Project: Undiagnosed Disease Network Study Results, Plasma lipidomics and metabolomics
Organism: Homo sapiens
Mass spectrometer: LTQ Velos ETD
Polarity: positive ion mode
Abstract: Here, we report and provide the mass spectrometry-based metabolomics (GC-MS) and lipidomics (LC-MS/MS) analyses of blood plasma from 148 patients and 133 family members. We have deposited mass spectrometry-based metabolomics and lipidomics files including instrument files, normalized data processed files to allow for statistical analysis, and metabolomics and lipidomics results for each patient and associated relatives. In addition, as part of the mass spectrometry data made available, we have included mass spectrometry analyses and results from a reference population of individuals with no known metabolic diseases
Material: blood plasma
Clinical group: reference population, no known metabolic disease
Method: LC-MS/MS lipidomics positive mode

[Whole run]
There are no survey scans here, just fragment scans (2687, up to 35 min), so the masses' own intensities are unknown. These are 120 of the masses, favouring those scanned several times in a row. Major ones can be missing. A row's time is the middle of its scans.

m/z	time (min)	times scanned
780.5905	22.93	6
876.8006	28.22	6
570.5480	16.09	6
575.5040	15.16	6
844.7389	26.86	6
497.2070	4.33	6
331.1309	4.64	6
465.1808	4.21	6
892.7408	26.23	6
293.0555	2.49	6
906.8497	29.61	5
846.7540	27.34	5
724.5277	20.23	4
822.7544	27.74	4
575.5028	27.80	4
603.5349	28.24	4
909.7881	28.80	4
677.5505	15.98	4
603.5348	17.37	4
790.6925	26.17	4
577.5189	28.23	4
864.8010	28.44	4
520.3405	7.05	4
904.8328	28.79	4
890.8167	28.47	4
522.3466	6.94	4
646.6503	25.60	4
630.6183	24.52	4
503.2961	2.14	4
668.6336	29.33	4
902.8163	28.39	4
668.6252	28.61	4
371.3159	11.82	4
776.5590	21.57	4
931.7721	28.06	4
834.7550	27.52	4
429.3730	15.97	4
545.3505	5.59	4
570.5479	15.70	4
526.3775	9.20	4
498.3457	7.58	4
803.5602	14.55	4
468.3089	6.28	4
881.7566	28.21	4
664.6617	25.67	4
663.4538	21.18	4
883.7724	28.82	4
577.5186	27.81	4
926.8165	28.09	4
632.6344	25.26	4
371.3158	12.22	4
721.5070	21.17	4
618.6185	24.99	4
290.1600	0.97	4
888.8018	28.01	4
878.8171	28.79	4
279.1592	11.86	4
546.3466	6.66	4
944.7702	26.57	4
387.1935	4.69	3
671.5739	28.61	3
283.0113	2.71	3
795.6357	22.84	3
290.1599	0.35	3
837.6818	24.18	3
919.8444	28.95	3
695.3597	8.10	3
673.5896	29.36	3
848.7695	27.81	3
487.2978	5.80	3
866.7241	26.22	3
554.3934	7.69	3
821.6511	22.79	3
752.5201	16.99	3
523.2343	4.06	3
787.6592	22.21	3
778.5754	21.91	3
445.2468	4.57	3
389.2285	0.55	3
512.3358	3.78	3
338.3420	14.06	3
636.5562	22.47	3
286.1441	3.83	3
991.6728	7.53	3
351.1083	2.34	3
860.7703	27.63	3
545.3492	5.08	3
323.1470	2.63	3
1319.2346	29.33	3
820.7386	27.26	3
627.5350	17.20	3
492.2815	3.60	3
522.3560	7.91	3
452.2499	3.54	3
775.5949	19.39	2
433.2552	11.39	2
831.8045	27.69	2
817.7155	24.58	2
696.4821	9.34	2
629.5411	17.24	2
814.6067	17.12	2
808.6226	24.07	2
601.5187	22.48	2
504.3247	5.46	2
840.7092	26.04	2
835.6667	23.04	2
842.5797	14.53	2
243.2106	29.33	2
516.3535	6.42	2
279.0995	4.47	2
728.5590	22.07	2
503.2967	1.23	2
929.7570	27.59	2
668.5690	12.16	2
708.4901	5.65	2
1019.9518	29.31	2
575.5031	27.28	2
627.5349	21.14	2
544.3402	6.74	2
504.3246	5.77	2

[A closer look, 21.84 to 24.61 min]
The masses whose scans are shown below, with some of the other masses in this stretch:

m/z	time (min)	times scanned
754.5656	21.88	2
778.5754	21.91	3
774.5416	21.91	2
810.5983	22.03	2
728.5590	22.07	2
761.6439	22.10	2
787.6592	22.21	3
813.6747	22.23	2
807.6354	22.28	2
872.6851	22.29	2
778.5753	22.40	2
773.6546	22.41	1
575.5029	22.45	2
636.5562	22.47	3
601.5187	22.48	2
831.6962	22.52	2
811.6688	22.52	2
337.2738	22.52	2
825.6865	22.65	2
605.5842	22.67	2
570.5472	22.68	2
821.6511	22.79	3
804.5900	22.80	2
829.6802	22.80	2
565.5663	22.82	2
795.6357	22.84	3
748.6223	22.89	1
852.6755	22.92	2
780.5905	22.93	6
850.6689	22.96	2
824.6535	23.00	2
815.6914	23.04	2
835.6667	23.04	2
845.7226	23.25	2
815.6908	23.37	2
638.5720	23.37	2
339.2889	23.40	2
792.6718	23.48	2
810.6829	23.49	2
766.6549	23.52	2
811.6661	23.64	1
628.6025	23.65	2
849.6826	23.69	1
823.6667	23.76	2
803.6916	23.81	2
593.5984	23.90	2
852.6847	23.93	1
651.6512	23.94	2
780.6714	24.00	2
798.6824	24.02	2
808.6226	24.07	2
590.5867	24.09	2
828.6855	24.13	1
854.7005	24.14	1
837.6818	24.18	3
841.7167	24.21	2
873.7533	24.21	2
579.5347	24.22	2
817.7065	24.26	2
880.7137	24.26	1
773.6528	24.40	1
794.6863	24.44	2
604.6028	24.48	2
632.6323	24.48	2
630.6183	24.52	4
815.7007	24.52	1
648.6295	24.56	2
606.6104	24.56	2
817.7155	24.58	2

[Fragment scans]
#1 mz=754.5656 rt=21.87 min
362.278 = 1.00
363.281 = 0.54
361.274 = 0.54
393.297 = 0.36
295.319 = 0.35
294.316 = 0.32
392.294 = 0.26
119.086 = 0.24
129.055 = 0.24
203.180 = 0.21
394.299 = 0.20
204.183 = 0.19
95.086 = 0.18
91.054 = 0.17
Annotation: Low-mass fragments fit 129.055 C6H9O3+, 119.086 C9H11+, 95.086 C7H11+, 91.054 C7H7+.

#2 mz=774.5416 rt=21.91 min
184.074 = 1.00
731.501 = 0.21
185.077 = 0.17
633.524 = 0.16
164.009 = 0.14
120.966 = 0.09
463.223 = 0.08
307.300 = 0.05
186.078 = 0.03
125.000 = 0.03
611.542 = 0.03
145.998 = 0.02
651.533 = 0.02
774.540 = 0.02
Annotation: Ion formula probably C43H78NNaO7P+. A better scan would help confirm this. Confidence 0.71.
Fragment ions:
  164.009: C2H8NNaO4P+
  307.300: C21H39O+
  463.223: C23H37NaO6P+
  731.501: C41H73NaO7P+ (loss of C2H5N)
  774.540: C43H78NNaO7P+ precursor

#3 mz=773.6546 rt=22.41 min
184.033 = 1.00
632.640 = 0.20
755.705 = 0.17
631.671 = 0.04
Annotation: Ion formula probably C44H90N2O6P+. A better scan would help confirm this. Some main peaks are unassigned, so the spectrum may be mixed.

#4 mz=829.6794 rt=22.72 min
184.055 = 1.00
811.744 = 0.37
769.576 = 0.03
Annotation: Ion formula probably C47H94N2O7P+. A better scan would help confirm this. Some main peaks are unassigned, so the spectrum may be mixed.

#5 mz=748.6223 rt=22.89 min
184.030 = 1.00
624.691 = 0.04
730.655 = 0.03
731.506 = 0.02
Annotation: Ion formula probably C42H87NO7P+. A better scan would help confirm this.

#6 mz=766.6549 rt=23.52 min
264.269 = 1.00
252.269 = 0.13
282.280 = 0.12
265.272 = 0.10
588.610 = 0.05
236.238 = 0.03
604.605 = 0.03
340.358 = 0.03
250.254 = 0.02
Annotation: Ion C46H88NO7+, likely [M+H-H2O]+ of C46H89NO8; structure open. Confidence 0.99. Likely class: Sphingolipids.
Fragment ions:
  252.269: C17H34N+
  264.269: C18H34N+
  282.280: C18H36NO+
  588.610: C40H78NO+ (loss of C6H10O6)

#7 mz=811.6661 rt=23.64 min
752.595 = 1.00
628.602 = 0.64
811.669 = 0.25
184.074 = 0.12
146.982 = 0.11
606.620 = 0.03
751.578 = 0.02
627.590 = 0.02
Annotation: Likely the lipid SM 40:0;O2 (C45H93N2O6P, [M+Na]+). Confidence 0.77.
Fragment ions:
  146.982: C2H5NaO4P+
  752.595: C42H84NNaO6P+ (loss of C3H9N)
  811.669: C45H93N2NaO6P+ precursor

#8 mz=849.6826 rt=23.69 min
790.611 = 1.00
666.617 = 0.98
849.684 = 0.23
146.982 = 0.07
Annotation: [M+Na]+ of SM 43:2;O2, C48H95N2O6P. Confidence 0.99.
Fragment ions:
  146.982: C2H5NaO4P+
  790.611: C45H86NNaO6P+ (loss of C3H9N)
  849.684: C48H95N2NaO6P+ precursor

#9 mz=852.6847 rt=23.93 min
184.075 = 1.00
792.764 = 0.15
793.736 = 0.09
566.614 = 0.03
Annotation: Lipid: PC O-42:4 (C50H94NO7P, [M+H]+). Sum composition; the individual chains are not resolved.

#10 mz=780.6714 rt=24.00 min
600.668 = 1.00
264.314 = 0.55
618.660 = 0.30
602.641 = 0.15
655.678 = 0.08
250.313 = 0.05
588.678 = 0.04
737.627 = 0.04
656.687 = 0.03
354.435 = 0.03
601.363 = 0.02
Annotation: Ion formula probably C47H90NO7+. A better scan would help confirm this.

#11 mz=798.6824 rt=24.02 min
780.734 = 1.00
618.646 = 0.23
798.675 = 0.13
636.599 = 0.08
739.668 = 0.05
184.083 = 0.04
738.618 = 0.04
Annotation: Composition C47H92NO8+; not identified further. A better scan would help confirm this. Some main peaks are unassigned, so the spectrum may be mixed.

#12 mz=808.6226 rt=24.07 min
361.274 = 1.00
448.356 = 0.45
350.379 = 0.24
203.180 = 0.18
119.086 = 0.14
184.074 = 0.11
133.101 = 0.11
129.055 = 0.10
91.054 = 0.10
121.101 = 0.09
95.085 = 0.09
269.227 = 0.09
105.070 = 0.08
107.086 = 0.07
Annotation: Composition C47H87NO7P+; not identified further. Confidence 0.99. Likely class: Glycerophospholipids.
Fragment ions:
  91.054: C7H7+
  95.085: C7H11+
  105.070: C8H9+
  107.086: C8H11+
  119.086: C9H11+
  121.101: C9H13+
  129.055: C6H9O3+
  133.101: C10H13+
  184.074: C5H15NO4P+
  203.180: C15H23+
  269.227: C20H29+
  350.379: C24H48N+
  361.274: C23H37O3+
  448.356: C24H51NO4P+

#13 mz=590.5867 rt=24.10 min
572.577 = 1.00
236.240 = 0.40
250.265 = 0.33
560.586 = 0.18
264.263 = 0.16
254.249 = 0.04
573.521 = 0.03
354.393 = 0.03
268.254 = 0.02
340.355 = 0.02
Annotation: Ion formula probably C39H76NO2+. Confidence 0.75.
Fragment ions:
  572.577: C39H74NO+ (loss of H2O)

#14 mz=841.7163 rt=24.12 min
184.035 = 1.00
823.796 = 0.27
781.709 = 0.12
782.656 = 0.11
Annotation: Ion formula probably C49H98N2O6P+.

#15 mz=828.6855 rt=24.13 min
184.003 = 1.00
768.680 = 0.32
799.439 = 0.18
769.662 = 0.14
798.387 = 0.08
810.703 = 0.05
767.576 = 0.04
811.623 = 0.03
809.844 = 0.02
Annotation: Composition C48H95NO7P+; not identified further. A better scan would help confirm this.

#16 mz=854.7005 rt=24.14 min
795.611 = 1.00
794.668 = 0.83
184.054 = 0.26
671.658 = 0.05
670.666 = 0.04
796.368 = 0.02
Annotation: Ion formula probably C50H97NO7P+. A better scan would help confirm this.

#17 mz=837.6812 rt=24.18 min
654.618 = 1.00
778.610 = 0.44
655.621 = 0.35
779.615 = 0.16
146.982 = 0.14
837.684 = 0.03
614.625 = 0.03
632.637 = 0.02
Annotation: Ion C47H95N2NaO6P+, likely [M+Na]+ of C47H95N2O6P; structure open. Confidence 0.99. Likely class: Sphingolipids.
Fragment ions:
  146.982: C2H5NaO4P+
  778.610: C44H86NNaO6P+ (loss of C3H9N)
  837.684: C47H95N2NaO6P+ precursor

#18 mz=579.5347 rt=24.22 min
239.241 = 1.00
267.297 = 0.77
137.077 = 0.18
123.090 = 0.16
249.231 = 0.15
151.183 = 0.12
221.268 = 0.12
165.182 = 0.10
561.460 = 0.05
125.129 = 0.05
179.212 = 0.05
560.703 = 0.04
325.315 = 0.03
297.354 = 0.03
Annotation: Composition C37H71O4+; not identified further. A better scan would help confirm this.

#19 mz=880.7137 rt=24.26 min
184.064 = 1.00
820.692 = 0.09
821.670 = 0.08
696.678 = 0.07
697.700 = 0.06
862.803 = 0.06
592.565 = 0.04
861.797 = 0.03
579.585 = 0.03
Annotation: Ion formula probably C52H99NO7P+. A better scan would help confirm this.

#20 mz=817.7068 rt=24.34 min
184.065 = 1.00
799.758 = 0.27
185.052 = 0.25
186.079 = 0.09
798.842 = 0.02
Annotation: Ion formula probably C47H96N2O6P+. The selected precursor is its M+2 isotope peak. Confidence 0.55.

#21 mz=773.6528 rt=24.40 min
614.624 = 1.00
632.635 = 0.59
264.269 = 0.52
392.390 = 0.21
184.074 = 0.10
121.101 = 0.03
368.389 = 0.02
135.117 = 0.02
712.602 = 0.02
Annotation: Composition C44H90N2O6P+; not identified further. Confidence 1.00. Likely class: Organic phosphoric acids and derivatives.
Fragment ions:
  184.074: C5H15NO4P+
  264.269: C18H34N+
  392.390: C26H50NO+
  614.624: C42H80NO+
  632.635: C42H82NO2+ (loss of C2H8NO4P)

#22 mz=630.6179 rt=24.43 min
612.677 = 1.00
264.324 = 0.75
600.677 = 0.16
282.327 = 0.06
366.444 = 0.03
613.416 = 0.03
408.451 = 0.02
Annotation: Composition C42H80NO2+; not identified further. A better scan would help confirm this. Some main peaks are unassigned, so the spectrum may be mixed.

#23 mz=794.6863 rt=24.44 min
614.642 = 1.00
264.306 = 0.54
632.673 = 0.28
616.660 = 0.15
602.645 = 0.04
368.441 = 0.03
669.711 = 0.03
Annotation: Composition C48H92NO7+; not identified further. A better scan would help confirm this.

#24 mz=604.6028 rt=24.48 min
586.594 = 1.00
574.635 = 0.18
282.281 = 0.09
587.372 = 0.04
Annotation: Composition C40H78NO2+; not identified further. Confidence 0.99.
Fragment ions:
  586.594: C40H76NO+ (loss of H2O)

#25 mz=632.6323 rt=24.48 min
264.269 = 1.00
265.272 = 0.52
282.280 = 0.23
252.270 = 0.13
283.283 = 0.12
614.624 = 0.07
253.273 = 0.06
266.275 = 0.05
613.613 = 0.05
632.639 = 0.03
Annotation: Level 3: Cer 18:1;O2/24:0 | C42H83NO3 | [M+H-H2O]+. Double-bond positions are not determined.
Fragment ions:
  252.270: C17H34N+
  264.269: C18H34N+
  282.280: C18H36NO+
  614.624: C42H80NO+ (loss of H2O)
  632.639: C42H82NO2+ precursor

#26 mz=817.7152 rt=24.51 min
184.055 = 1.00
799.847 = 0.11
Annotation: Ion formula probably C47H98N2O6P+. A better scan would help confirm this. Some main peaks are unassigned, so the spectrum may be mixed.

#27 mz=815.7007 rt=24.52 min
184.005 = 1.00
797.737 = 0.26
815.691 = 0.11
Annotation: Ion formula probably C47H96N2O6P+.

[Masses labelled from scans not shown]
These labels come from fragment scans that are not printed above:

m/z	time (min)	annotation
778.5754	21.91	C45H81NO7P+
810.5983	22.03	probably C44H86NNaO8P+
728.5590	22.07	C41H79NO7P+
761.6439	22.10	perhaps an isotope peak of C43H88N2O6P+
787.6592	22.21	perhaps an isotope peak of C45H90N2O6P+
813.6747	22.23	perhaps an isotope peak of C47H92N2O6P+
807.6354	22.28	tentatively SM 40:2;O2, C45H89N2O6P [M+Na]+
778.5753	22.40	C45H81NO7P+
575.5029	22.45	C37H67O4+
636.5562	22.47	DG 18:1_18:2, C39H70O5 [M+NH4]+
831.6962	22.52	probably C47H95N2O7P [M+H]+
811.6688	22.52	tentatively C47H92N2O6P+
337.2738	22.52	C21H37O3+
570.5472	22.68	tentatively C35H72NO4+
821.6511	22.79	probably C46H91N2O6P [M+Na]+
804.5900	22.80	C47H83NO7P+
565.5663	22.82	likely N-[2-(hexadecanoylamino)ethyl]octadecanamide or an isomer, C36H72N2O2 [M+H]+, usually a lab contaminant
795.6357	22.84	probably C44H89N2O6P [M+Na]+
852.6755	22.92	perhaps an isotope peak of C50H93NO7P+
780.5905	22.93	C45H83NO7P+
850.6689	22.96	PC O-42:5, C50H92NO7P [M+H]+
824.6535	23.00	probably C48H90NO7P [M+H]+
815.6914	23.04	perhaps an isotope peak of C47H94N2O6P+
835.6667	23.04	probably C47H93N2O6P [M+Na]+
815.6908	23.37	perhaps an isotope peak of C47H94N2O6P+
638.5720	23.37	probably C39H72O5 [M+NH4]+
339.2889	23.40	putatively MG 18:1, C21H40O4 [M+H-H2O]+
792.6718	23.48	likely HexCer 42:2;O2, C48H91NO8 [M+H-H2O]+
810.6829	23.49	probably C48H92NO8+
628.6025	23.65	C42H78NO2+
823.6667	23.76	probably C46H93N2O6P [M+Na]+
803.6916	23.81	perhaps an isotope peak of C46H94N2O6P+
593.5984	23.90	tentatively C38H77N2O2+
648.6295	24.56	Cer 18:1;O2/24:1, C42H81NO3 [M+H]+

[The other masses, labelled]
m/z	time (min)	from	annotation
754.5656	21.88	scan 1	unassigned
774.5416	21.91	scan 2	tentatively C43H78NNaO7P+
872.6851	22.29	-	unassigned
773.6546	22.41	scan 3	tentatively C44H90N2O6P+ (the spectrum may be mixed)
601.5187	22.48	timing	probably [M+H-H2O]+ of the molecule that gives 636.5562 (DG 18:1_18:2)
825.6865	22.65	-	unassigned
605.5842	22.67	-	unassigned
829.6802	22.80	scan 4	tentatively C47H94N2O7P+ (the spectrum may be mixed)
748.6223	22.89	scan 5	tentatively C42H87NO7P+
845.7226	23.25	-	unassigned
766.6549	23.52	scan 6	probably C46H89NO8 [M+H-H2O]+
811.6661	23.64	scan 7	likely SM 40:0;O2, C45H93N2O6P [M+Na]+
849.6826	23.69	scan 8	SM 43:2;O2, C48H95N2O6P [M+Na]+
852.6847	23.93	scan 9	PC O-42:4, C50H94NO7P [M+H]+
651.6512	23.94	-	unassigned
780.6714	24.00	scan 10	tentatively C47H90NO7+
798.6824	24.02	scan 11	probably C47H92NO8+ (the spectrum may be mixed)
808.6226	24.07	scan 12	C47H87NO7P+
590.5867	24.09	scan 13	tentatively C39H76NO2+
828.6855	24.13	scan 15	probably C48H95NO7P+
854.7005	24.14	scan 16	tentatively C50H97NO7P+
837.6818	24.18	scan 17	probably C47H95N2O6P [M+Na]+
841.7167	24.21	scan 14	tentatively C49H98N2O6P+
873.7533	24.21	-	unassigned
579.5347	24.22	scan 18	probably C37H71O4+
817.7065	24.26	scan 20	perhaps an isotope peak of C47H96N2O6P+
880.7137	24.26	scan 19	tentatively C52H99NO7P+
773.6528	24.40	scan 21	C44H90N2O6P+
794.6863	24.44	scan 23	probably C48H92NO7+
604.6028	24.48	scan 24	C40H78NO2+
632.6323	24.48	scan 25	Cer 18:1;O2/24:0, C42H83NO3 [M+H-H2O]+
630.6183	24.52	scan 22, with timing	probably [M+H-H2O]+ of the molecule that gives 648.6295 (Cer 18:1;O2/24:1)
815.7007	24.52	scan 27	tentatively C47H96N2O6P+
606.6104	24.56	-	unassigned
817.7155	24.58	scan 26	tentatively C47H98N2O6P+ (the spectrum may be mixed)

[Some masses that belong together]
- At 22.47 min, 2 masses probably come from one molecule, DG 18:1_18:2 (C39H70O5): 636.5562 [M+NH4]+ and 601.5187 [M+H-H2O]+.
- At 24.56 min, 2 masses probably come from one molecule, Cer 18:1;O2/24:1 (C42H81NO3): 648.6295 [M+H]+ and 630.6183 [M+H-H2O]+.